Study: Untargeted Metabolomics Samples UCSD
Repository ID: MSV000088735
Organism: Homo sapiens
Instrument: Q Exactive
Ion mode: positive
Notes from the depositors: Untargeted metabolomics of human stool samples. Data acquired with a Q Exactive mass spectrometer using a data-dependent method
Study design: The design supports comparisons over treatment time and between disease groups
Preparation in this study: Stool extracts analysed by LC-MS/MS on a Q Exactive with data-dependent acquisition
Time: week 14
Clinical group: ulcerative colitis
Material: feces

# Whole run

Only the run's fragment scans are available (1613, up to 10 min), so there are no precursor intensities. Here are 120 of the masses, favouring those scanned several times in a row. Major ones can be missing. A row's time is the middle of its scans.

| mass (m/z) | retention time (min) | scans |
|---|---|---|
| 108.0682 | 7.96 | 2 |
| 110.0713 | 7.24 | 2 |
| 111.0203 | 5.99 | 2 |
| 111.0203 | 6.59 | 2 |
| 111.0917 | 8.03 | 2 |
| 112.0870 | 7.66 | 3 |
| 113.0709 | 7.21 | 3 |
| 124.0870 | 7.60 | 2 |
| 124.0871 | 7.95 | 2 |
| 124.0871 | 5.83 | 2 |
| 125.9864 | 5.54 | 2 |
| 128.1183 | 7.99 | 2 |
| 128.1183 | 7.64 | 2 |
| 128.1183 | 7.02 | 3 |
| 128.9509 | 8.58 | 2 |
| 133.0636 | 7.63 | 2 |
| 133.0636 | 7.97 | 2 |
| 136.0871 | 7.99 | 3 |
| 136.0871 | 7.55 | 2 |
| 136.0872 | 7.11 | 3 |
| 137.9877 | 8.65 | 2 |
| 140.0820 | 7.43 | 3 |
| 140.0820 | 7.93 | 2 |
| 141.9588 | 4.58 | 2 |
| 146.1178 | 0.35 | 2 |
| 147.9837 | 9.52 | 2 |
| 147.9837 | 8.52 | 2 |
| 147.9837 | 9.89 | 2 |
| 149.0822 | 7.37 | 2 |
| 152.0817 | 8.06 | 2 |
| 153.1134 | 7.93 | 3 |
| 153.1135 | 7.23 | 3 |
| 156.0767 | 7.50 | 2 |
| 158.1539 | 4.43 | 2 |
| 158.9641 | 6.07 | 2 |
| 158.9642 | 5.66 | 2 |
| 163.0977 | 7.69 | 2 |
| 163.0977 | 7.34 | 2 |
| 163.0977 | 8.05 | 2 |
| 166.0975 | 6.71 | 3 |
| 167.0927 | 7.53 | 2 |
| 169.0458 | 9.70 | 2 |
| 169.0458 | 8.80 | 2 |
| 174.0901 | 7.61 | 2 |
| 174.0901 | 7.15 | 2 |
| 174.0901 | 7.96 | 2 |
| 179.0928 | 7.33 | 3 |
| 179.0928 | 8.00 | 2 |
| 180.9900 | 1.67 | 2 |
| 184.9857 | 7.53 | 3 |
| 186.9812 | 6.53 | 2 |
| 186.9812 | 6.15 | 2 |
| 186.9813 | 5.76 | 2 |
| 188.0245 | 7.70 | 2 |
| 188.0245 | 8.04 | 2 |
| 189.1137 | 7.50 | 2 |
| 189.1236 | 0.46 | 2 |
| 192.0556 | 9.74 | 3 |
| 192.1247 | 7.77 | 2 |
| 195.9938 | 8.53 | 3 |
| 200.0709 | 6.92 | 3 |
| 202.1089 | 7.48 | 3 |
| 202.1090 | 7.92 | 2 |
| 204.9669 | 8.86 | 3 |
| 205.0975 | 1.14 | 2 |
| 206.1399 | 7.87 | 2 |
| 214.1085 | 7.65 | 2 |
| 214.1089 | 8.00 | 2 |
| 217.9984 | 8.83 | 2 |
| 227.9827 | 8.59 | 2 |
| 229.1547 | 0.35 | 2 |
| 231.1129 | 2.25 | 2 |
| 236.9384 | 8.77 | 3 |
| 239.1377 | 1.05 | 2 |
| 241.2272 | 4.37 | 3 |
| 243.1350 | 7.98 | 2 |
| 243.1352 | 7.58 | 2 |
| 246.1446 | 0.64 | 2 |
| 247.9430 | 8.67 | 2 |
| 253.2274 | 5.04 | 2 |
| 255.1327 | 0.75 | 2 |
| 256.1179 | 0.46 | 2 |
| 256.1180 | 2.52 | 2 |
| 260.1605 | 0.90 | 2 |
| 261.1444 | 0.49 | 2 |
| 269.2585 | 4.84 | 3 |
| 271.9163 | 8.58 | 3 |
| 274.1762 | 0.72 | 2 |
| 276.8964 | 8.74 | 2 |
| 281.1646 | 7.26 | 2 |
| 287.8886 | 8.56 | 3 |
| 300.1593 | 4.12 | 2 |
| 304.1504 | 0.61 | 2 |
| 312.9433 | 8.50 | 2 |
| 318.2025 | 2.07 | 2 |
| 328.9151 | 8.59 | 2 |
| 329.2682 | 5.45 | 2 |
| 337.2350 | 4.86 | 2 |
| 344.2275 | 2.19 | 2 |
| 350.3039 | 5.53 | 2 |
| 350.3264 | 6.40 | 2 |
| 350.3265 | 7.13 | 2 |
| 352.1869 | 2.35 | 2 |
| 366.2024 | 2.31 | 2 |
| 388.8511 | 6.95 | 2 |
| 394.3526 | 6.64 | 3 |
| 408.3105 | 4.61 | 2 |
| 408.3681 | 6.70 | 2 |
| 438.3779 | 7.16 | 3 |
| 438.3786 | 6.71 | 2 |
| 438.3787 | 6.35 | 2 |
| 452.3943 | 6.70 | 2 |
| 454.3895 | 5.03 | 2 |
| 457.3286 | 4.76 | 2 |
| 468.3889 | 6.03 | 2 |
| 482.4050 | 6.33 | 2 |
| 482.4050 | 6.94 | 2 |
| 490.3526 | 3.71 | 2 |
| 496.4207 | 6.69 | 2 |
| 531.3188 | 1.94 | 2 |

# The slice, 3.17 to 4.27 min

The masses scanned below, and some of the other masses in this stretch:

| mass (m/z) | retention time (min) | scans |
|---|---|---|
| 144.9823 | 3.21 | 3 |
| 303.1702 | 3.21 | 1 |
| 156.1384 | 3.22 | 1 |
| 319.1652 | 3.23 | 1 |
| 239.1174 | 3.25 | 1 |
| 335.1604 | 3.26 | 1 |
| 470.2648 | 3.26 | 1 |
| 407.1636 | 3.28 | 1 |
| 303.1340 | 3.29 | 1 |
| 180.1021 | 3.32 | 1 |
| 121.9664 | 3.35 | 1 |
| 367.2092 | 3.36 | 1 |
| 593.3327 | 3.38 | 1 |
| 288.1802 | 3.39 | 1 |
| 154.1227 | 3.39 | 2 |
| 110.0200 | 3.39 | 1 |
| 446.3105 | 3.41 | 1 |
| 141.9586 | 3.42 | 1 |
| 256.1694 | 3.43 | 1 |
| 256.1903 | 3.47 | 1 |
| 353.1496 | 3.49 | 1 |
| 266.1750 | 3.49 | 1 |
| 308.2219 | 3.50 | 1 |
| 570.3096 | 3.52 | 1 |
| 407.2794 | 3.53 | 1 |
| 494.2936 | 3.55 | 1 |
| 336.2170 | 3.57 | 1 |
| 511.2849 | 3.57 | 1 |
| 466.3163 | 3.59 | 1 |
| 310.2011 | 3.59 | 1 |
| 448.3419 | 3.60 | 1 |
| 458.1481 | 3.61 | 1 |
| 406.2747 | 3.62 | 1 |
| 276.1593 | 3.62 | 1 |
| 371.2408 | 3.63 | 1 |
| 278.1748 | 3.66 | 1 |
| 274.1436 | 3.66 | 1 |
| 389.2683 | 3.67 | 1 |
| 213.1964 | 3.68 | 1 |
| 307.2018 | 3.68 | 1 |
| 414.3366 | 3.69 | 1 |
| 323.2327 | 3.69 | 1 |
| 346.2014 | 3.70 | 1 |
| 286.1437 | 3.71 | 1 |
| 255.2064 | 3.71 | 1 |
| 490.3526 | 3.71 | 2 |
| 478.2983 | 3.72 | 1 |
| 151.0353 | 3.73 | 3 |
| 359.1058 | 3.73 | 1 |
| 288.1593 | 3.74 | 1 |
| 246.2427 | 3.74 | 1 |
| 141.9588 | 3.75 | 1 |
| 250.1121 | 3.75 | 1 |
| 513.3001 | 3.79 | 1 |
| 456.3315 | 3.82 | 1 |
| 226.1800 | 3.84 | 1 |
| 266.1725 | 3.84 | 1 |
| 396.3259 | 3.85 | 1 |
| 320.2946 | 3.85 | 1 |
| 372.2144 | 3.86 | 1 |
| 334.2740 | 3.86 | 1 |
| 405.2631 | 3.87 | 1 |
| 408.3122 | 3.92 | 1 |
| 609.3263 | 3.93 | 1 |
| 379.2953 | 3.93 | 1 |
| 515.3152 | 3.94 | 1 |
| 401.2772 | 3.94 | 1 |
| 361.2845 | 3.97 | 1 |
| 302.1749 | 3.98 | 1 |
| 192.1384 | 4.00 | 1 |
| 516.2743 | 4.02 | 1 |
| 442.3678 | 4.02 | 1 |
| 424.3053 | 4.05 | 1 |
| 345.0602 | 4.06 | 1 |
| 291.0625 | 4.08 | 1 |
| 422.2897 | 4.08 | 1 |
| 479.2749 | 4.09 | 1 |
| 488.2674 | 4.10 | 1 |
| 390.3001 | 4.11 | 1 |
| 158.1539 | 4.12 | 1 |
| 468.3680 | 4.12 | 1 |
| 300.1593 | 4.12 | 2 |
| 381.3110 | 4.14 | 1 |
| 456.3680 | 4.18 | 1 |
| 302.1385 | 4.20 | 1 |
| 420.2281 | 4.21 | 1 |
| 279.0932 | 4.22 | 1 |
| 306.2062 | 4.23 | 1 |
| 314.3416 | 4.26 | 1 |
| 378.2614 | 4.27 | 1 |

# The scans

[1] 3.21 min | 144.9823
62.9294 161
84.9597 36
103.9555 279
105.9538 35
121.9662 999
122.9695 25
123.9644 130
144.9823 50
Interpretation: Likely inorganic or metal-containing ion. Confidence 0.80.

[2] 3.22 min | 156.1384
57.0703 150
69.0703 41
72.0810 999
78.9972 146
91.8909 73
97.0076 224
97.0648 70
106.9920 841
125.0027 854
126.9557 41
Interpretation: C9H18NO+; most likely C9H17NO as [M+H]+. No structure assigned. Much of the strong signal is not assigned to this ion.

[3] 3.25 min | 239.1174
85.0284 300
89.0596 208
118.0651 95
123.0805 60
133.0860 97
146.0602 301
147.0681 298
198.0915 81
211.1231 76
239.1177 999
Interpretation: C15H15N2O+; most likely C15H14N2O as [M+H]+. No structure assigned. A better scan would help confirm this. Confidence 0.85.
Chance of each structure for C15H14N2O [M+H]+: 1-methyl-3-(pyridin-4-ylmethyl)-3H-indol-2-one, CN1C(=O)C(Cc2ccncc2)c2ccccc21: 0.09; 1-methyl-3-(pyridin-3-ylmethyl)-3H-indol-2-one, CN1C(=O)C(Cc2cccnc2)c2ccccc21: 0.03; not listed: 0.88
Peak formulas, by exact mass: 239.1177 C15H15N2O+ (precursor); 211.1231 C14H15N2+ loss of CO; 198.0915 C13H12NO+ loss of C2H3N; 147.0681 C9H9NO+•; 146.0602 C9H8NO+ loss of C6H7N; 123.0805 C8H11O+; 118.0651 C8H8N+

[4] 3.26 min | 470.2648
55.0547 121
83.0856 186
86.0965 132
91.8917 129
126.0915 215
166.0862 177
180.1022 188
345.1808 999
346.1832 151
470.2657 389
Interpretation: Ion formula C26H36N3O5+; adduct and structure open. Possibly formed in the source. Confidence 0.92.
Peak formulas, by exact mass: 470.2657 C26H36N3O5+ (precursor); 345.1808 C19H25N2O4+; 180.1022 C10H14NO2+; 166.0862 C9H12NO2+; 126.0915 C7H12NO+; 86.0965 C5H12N+; 83.0856 C6H11+; 55.0547 C4H7+

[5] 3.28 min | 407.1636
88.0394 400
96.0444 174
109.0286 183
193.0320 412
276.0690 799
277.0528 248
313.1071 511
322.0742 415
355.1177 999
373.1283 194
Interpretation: C20H27N2O5S+; most likely C20H26N2O5S as [M+H]+. No structure assigned. Confidence 0.78.
Peak formulas, by exact mass: 322.0742 C15H16NO5S+ loss of C5H11N; 313.1071 C18H17O5+; 277.0528 C14H13O4S+; 276.0690 C14H14NO3S+; 193.0320 C10H9O2S+; 109.0286 C6H5O2+; 96.0444 C5H6NO+; 88.0394 C3H6NO2+

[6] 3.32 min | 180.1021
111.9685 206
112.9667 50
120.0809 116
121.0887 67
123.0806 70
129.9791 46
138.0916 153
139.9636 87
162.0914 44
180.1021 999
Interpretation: Ion formula C10H14NO2+; adduct and structure open.

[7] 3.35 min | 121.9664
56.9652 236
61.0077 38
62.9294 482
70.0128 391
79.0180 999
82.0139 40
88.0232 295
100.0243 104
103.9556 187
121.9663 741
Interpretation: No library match. Formula: undetermined. Neutral losses: H2O to 103.9556.

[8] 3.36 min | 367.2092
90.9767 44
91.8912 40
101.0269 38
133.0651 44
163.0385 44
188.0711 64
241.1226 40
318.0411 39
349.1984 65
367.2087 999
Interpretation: Tentative composition C18H32NaO6+. A better scan would help confirm this.

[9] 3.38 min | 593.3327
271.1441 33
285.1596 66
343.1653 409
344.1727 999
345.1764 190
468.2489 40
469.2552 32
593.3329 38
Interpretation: C33H45N4O6+; most likely C33H44N4O6 as [M+H]+. No structure assigned. Confidence 0.74. Likely class: Tetrapyrroles and derivatives.
Chance of each structure for C33H44N4O6 [M+H]+: CCC1=C(C)C(Cc2[nH]c(C=C3N=C(CC4NC(=O)C(C)C4CC)C(C)=C3CCC(=O)O)c(CCC(=O)O)c2C)NC1=O (in silico): 0.16; not listed: 0.84
Peak formulas, by exact mass: 593.3329 C33H45N4O6+ (precursor); 468.2489 C26H34N3O5+; 344.1727 C19H24N2O4+•; 343.1653 C19H23N2O4+; 285.1596 C17H21N2O2+

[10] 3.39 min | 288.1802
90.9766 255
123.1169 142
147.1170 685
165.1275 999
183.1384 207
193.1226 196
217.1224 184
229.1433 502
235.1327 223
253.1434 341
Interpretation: C14H26NO5+; most likely C14H22O5 as [M+NH4]+. No structure assigned. Confidence 0.99.
Peak formulas, by exact mass: 253.1434 C14H21O4+ loss of H2O + NH3; 235.1327 C14H19O3+ loss of 2 H2O + NH3; 229.1433 C12H21O4+ loss of C2H5NO; 217.1224 C14H17O2+; 193.1226 C12H17O2+; 183.1384 C11H19O2+; 165.1275 C11H17O+; 147.1170 C11H15+; 123.1169 C9H15+

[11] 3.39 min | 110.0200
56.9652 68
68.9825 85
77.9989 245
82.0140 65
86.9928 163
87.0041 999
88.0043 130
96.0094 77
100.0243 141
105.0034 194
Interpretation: Likely inorganic or metal-containing ion. Confidence 0.65.

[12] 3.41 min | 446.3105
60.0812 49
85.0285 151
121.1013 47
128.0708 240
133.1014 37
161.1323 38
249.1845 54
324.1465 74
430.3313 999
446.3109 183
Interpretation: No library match. Formula: undetermined. Low-mass fragments fit 128.0708 C6H10NO2+, 85.0285 C4H5O2+. Often a marker: 85.0285 (the acylcarnitine marker); isomers are possible.

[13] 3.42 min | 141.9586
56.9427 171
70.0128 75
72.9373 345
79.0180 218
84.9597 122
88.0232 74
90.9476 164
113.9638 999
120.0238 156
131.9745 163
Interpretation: Likely inorganic or metal-containing ion. Confidence 0.80.

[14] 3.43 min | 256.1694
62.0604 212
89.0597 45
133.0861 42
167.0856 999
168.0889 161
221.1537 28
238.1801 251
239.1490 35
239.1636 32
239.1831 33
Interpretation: Tentative composition C17H22NO+. Confidence 0.70.
Peak formulas, by exact mass: 167.0856 C13H11+ loss of C4H11NO; 62.0604 C2H8NO+

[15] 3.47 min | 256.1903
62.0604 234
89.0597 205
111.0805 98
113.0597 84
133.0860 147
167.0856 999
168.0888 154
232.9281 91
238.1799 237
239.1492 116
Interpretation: Tentative composition C14H26NO3+. Much of the strong signal is not assigned to this ion.

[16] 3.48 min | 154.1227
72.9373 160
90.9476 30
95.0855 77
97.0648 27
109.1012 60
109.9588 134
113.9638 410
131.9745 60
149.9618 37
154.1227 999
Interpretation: Likely inorganic or metal-containing ion. Confidence 0.80.

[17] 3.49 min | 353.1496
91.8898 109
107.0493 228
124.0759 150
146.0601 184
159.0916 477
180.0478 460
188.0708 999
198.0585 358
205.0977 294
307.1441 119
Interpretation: Ion formula C20H21N2O4+; adduct and structure open. Confidence 0.92.
Peak formulas, by exact mass: 307.1441 C19H19N2O2+ loss of CH2O2; 205.0977 C11H13N2O2+; 188.0708 C11H10NO2+; 159.0916 C10H11N2+; 146.0601 C9H8NO+; 124.0759 C7H10NO+; 107.0493 C7H7O+

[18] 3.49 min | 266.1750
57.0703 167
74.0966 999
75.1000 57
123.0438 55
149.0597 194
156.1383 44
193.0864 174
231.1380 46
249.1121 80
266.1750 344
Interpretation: Ion formula C15H24NO3+; adduct and structure open. Confidence 1.00. Likely class: Phenols.
Peak formulas, by exact mass: 266.1750 C15H24NO3+ (precursor); 231.1380 C15H19O2+ loss of H2O + NH3; 193.0864 C11H13O3+ loss of C4H11N; 156.1383 C9H18NO+; 149.0597 C9H9O2+; 123.0438 C7H7O2+; 74.0966 C4H12N+; 57.0703 C4H9+

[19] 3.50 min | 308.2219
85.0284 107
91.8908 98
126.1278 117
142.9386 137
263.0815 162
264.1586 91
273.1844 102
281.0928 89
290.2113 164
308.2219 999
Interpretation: Ion formula C18H30NO3+; adduct and structure open. Confidence 0.96.
Peak formulas, by exact mass: 308.2219 C18H30NO3+ (precursor); 290.2113 C18H28NO2+ loss of H2O; 273.1844 C18H25O2+ loss of H2O + NH3; 264.1586 C15H22NO3+ loss of C3H8; 126.1278 C8H16N+; 85.0284 C4H5O2+

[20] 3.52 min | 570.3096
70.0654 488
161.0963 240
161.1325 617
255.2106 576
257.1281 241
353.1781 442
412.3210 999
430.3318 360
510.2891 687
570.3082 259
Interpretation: C29H48NO8S+; most likely C29H47NO8S as [M+H]+. No structure assigned. Confidence 0.91. Likely class: Steroids and steroid derivatives.
Peak formulas, by exact mass: 570.3082 C29H48NO8S+ (precursor); 510.2891 C27H44NO6S+ loss of C2H4O2; 430.3318 C27H44NO3+; 412.3210 C27H42NO2+; 353.1781 C19H29O4S+; 255.2106 C19H27+; 161.1325 C12H17+; 161.0963 C11H13O+; 70.0654 C4H8N+

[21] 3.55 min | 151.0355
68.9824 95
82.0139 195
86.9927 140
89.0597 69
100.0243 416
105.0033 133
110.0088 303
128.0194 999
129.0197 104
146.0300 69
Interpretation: Probably not a sample metabolite as such: magnesium adduct ion, MgC5H7N2O2+. Confidence 0.79.

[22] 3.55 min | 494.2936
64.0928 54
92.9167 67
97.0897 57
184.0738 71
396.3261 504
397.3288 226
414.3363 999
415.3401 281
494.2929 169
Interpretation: C27H44NO5S+; most likely C27H43NO5S as [M+H]+. No structure assigned. Confidence 0.81.
Peak formulas, by exact mass: 494.2929 C27H44NO5S+ (precursor); 414.3363 C27H44NO2+ loss of SO3; 396.3261 C27H42NO+ loss of H2O4S

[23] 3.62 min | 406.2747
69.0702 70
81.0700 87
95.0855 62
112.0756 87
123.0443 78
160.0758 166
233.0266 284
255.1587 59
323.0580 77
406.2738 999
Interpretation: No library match. Formula: undetermined. Low-mass fragments fit 123.0443 C7H7O2+, 112.0756 C6H10NO+, 95.0855 C7H11+, 81.0700 C6H9+, 69.0702 C5H9+.

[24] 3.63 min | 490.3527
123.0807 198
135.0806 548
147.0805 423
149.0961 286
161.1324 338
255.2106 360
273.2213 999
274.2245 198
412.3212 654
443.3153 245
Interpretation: Ion formula C29H48NO5+; adduct and structure open. Confidence 0.97. Likely class: Steroids and steroid derivatives.
Peak formulas, by exact mass: 443.3153 C28H43O4+ loss of CH5NO; 412.3212 C27H42NO2+ loss of C2H6O3; 273.2213 C19H29O+; 255.2106 C19H27+; 161.1324 C12H17+; 149.0961 C10H13O+; 147.0805 C10H11O+; 135.0806 C9H11O+; 123.0807 C8H11O+

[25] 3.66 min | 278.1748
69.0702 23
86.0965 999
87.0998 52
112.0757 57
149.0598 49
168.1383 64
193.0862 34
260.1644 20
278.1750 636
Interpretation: Ion formula C16H24NO3+; adduct and structure open. Confidence 1.00. Likely class: Piperidines.
Peak formulas, by exact mass: 278.1750 C16H24NO3+ (precursor); 168.1383 C10H18NO+; 149.0598 C9H9O2+; 112.0757 C6H10NO+; 86.0965 C5H12N+

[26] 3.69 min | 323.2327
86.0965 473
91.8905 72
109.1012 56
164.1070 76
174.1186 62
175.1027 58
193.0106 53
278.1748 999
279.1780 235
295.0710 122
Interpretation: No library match. Formula candidates: C18H31N2O3+, score 0.34. Neutral losses: C2H7N to 278.1748. Low-mass fragments fit 164.1070 C10H14NO+, 109.1012 C8H13+, 86.0965 C5H12N+. Often a marker: 86.0965 (leucine or isoleucine immonium); isomers are possible.

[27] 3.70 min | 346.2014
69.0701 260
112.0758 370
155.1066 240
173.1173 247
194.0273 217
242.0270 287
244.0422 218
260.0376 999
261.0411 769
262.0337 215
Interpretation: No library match. Formula: undetermined. Low-mass fragments fit 173.1173 C9H17O3+, 155.1066 C9H15O2+, 112.0758 C6H10NO+, 69.0701 C5H9+.

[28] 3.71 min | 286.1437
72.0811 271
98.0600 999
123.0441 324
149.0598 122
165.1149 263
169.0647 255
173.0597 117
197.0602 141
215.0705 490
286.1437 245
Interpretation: C17H20NO3+; most likely C17H19NO3 as [M+H]+. No structure assigned. Confidence 0.95.
Chance of each structure for C17H19NO3 [M+H]+: O=C(C=CC=CC=Cc1ccc(O)c(O)c1)N1CCCC1 (in silico): 0.17; not listed: 0.83
Peak formulas, by exact mass: 286.1437 C17H20NO3+ (precursor); 215.0705 C13H11O3+ loss of C4H9N; 197.0602 C13H9O2+ loss of C4H11NO; 173.0597 C11H9O2+; 169.0647 C12H9O+; 165.1149 C10H15NO+•; 149.0598 C9H9O2+; 123.0441 C7H7O2+; 98.0600 C5H8NO+; 72.0811 C4H10N+

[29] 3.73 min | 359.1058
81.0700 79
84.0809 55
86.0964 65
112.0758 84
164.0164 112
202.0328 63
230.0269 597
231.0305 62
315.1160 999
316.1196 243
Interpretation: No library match. Formula candidates: C18H19N2O4S+, score 0.68; C12H20N2NaO9+, score 0.12. The first would be C18H18N2O4S as [M+H]+. Assuming C18H19N2O4S+: assigned ions: 315.1160 C17H19N2O2S+, 230.0269 C12H8NO2S+, 202.0328 C11H8NOS+, 164.0164 C8H6NOS+, 112.0758 C6H10NO+, 86.0964 C5H12N+, 84.0809 C5H10N+, 81.0700 C6H9+. Neutral losses: CO2 to 315.1160.

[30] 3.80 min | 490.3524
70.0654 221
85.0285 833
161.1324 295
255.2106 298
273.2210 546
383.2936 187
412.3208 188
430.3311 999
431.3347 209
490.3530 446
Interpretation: Ion formula C29H48NO5+; adduct and structure open. Confidence 1.00. Likely class: Steroids and steroid derivatives.
Peak formulas, by exact mass: 490.3530 C29H48NO5+ (precursor); 430.3311 C27H44NO3+ loss of C2H4O2; 412.3208 C27H42NO2+ loss of C2H6O3; 383.2936 C26H39O2+; 273.2210 C19H29O+; 255.2106 C19H27+; 161.1324 C12H17+; 85.0285 C4H5O2+; 70.0654 C4H8N+

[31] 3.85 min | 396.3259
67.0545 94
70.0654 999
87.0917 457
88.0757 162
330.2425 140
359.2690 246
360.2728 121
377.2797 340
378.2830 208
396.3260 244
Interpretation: Tentative composition C27H42NO+. Much of the strong signal is not assigned to this ion.

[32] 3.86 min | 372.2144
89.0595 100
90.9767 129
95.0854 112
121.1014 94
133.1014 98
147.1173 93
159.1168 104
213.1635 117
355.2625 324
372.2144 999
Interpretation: Tentative composition C20H31NNaO4+. Another ion of the same compound would help confirm this. Confidence 0.75.
Peak formulas, by exact mass: 372.2144 C20H31NNaO4+ (precursor); 213.1635 C16H21+; 159.1168 C12H15+; 147.1173 C11H15+; 133.1014 C10H13+; 121.1014 C9H13+; 95.0854 C7H11+

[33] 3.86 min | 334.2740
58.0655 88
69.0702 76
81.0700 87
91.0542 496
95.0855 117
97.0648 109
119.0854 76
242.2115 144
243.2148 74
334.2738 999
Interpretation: C21H36NO2+; most likely C21H36NO2 as [M]+. No structure assigned. Confidence 0.92. Likely class: Benzene and substituted derivatives.
Chance of each structure for C21H36NO2 [M]+: C[N+](C)(CCCCCCCCCCCC(=O)O)Cc1ccccc1 (in silico): 0.22; not listed: 0.78
Peak formulas, by exact mass: 334.2738 C21H36NO2+ (precursor); 242.2115 C14H28NO2+ loss of C7H8; 119.0854 C9H11+; 97.0648 C6H9O+; 95.0855 C7H11+; 91.0542 C7H7+; 81.0700 C6H9+; 69.0702 C5H9+; 58.0655 C3H8N+

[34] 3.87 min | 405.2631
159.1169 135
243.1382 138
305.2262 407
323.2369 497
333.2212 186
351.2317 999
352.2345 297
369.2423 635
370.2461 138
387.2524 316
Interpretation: Formula C24H36O5, ion [M+H]+. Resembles 3a-7,12-diketo-cholanic-acid (CC(CCC(=O)O)C1CCC2C3C(=O)CC4CC(O)CCC4(C)C3CC(=O)C12C) but not peak for peak; possibly an isomer. Belongs to Lipids and lipid-like molecules > Steroids and steroid derivatives.
Peak formulas, by exact mass: 387.2524 C24H35O4+ loss of H2O; 369.2423 C24H33O3+ loss of 2 H2O; 351.2317 C24H31O2+ loss of 3 H2O; 333.2212 C24H29O+; 323.2369 C23H31O+; 305.2262 C23H29+; 243.1382 C16H19O2+; 159.1169 C12H15+

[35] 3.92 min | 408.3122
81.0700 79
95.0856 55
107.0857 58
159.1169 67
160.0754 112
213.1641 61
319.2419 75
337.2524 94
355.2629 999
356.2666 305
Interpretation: Tentatively 7alpha-hydroxy-3-oxo-5beta-cholan-24-oate, CC(CCC(=O)O)C1CCC2C3C(O)CC4CC(=O)CCC4(C)C3CCC12C or a related isomer (C24H38O4, [M+NH4]+). Confidence 0.66. Likely class: Steroids and steroid derivatives.
Peak formulas, by exact mass: 355.2629 C24H35O2+ loss of 2 H2O + NH3; 337.2524 C24H33O+; 319.2419 C24H31+; 213.1641 C16H21+; 160.0754 C10H10NO+; 159.1169 C12H15+; 107.0857 C8H11+; 95.0856 C7H11+; 81.0700 C6H9+

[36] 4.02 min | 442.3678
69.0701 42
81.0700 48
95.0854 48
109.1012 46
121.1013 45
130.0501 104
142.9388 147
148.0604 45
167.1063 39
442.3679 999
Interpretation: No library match. Formula: undetermined. Low-mass fragments fit 148.0604 C5H10NO4+, 130.0501 C5H8NO3+, 121.1013 C9H13+, 109.1012 C8H13+, 95.0854 C7H11+, 81.0700 C6H9+, 69.0701 C5H9+.

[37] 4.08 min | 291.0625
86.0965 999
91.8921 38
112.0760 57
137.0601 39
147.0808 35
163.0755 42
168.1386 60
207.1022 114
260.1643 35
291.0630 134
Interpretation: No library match. Formula: undetermined. Low-mass fragments fit 86.0965 C5H12N+. Often a marker: 86.0965 (leucine or isoleucine immonium); isomers are possible.

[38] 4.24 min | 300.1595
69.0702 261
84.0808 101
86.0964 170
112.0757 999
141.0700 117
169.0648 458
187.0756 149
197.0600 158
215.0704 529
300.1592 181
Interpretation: Tentatively O=C(C=CC=CC=Cc1ccc(O)c(O)c1)N1CCCCC1 (C18H21NO3, [M+H]+). Confidence 0.56.
Chance of each structure for C18H21NO3 [M+H]+: O=C(C=CC=CC=Cc1ccc(O)c(O)c1)N1CCCCC1: 0.56; not listed: 0.44
Peak formulas, by exact mass: 300.1592 C18H22NO3+ (precursor); 215.0704 C13H11O3+ loss of C5H11N; 197.0600 C13H9O2+; 187.0756 C12H11O2+; 169.0648 C12H9O+; 141.0700 C11H9+; 112.0757 C6H10NO+; 86.0964 C5H12N+; 84.0808 C5H10N+; 69.0702 C5H9+

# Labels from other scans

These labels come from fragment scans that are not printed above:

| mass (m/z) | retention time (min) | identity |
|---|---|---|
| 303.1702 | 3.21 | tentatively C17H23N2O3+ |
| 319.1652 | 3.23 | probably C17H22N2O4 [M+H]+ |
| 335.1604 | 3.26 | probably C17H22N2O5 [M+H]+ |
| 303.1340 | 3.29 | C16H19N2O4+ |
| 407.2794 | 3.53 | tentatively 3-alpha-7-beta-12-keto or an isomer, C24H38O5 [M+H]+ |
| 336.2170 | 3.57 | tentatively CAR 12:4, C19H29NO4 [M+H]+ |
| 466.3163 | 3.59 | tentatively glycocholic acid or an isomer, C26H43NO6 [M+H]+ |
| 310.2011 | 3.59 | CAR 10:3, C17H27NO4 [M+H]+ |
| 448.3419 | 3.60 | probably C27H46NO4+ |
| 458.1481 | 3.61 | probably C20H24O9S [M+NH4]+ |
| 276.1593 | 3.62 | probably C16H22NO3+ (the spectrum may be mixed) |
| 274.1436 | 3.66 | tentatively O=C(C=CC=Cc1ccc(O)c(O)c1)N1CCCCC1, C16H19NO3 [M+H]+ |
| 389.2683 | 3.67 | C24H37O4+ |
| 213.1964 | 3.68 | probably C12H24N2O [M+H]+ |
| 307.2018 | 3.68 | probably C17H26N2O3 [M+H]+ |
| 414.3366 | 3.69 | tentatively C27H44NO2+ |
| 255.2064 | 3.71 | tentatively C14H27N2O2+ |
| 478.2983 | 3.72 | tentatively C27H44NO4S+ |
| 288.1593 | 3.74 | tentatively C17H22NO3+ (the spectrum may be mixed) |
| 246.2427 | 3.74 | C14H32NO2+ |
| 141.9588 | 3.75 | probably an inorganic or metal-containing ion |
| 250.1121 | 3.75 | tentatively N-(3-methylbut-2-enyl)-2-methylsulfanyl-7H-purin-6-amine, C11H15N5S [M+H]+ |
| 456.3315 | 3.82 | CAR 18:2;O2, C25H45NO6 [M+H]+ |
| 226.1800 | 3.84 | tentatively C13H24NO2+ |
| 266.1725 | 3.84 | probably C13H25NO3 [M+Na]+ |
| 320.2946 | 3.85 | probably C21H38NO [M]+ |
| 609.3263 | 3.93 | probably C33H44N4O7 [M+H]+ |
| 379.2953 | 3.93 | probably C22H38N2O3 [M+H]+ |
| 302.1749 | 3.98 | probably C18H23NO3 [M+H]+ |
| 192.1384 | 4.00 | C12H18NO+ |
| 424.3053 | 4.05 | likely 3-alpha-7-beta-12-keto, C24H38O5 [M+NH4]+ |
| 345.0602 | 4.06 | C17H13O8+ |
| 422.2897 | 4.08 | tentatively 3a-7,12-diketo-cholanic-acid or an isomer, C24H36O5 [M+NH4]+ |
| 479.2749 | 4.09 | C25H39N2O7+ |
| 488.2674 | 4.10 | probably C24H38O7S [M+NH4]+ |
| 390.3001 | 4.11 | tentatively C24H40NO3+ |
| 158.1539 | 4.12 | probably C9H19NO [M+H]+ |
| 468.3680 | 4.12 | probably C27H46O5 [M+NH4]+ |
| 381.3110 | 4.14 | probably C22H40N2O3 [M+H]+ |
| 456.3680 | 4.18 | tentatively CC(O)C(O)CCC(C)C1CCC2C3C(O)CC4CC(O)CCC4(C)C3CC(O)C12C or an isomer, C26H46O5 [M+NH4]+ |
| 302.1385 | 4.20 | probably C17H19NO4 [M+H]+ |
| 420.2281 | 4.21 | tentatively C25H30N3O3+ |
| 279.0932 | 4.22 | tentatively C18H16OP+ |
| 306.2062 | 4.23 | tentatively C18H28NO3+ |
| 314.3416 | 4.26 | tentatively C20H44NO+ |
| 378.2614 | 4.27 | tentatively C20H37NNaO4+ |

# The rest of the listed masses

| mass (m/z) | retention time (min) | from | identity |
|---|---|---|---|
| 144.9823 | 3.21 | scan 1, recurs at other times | probably an inorganic or metal-containing ion (perhaps background, or a peak's tail) |
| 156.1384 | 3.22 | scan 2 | probably C9H17NO [M+H]+ (the spectrum may be mixed) |
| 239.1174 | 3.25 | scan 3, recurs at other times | probably C15H14N2O [M+H]+ (perhaps background, or a peak's tail) |
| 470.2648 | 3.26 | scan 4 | probably C26H36N3O5+ |
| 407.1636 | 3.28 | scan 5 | probably C20H26N2O5S [M+H]+ |
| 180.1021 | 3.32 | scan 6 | probably C10H14NO2+ |
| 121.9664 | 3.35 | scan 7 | unassigned |
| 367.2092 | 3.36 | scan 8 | tentatively C18H32NaO6+ |
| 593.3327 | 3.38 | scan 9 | probably C33H44N4O6 [M+H]+ |
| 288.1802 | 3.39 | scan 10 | probably C14H22O5 [M+NH4]+ |
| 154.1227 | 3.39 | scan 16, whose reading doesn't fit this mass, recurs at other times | unassigned (perhaps background, or a peak's tail) |
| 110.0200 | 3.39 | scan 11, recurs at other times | probably an inorganic or metal-containing ion (perhaps background, or a peak's tail) |
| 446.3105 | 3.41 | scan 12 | unassigned |
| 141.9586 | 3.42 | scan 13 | probably an inorganic or metal-containing ion |
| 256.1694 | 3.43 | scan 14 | tentatively C17H22NO+ |
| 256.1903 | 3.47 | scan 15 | tentatively C14H26NO3+ (the spectrum may be mixed) |
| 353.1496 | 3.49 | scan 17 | C20H21N2O4+ |
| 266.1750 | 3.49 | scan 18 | C15H24NO3+ |
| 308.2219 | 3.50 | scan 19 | C18H30NO3+ |
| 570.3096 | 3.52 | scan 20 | probably C29H47NO8S [M+H]+ |
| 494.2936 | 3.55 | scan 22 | probably C27H43NO5S [M+H]+ |
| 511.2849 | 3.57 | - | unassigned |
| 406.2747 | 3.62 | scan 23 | unassigned |
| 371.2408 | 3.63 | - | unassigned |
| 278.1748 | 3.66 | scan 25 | C16H24NO3+ |
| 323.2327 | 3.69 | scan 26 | unassigned |
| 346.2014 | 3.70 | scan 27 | unassigned |
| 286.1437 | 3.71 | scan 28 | probably C17H19NO3 [M+H]+ |
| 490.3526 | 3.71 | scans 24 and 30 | C29H48NO5+ |
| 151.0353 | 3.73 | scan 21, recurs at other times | probably a magnesium adduct ion (perhaps background, or a peak's tail) |
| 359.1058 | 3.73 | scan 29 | unassigned |
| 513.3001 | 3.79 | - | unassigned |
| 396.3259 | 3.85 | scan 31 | tentatively C27H42NO+ (the spectrum may be mixed) |
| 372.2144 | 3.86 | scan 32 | tentatively C20H31NNaO4+ |
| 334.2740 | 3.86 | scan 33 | probably C21H36NO2 [M]+ |
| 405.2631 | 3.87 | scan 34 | tentatively 3a-7,12-diketo-cholanic-acid or an isomer, C24H36O5 [M+H]+ |
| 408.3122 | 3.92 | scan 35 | tentatively 7alpha-hydroxy-3-oxo-5beta-cholan-24-oate or an isomer, C24H38O4 [M+NH4]+ |
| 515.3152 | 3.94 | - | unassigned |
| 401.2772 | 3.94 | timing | probably [M+Na]+ of the molecule that gives 379.2953 (C22H38N2O3) |
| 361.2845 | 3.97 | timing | probably [M+H-H2O]+ of the molecule that gives 379.2953 (C22H38N2O3) |
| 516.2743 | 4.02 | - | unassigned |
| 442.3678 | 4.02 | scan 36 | unassigned |
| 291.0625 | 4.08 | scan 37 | unassigned |
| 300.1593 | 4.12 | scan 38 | tentatively O=C(C=CC=CC=Cc1ccc(O)c(O)c1)N1CCCCC1, C18H21NO3 [M+H]+ |

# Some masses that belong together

- At 3.93 min, 3 masses probably come from one molecule, C22H38N2O3: 379.2953 [M+H]+, 401.2772 [M+Na]+ and 361.2845 [M+H-H2O]+.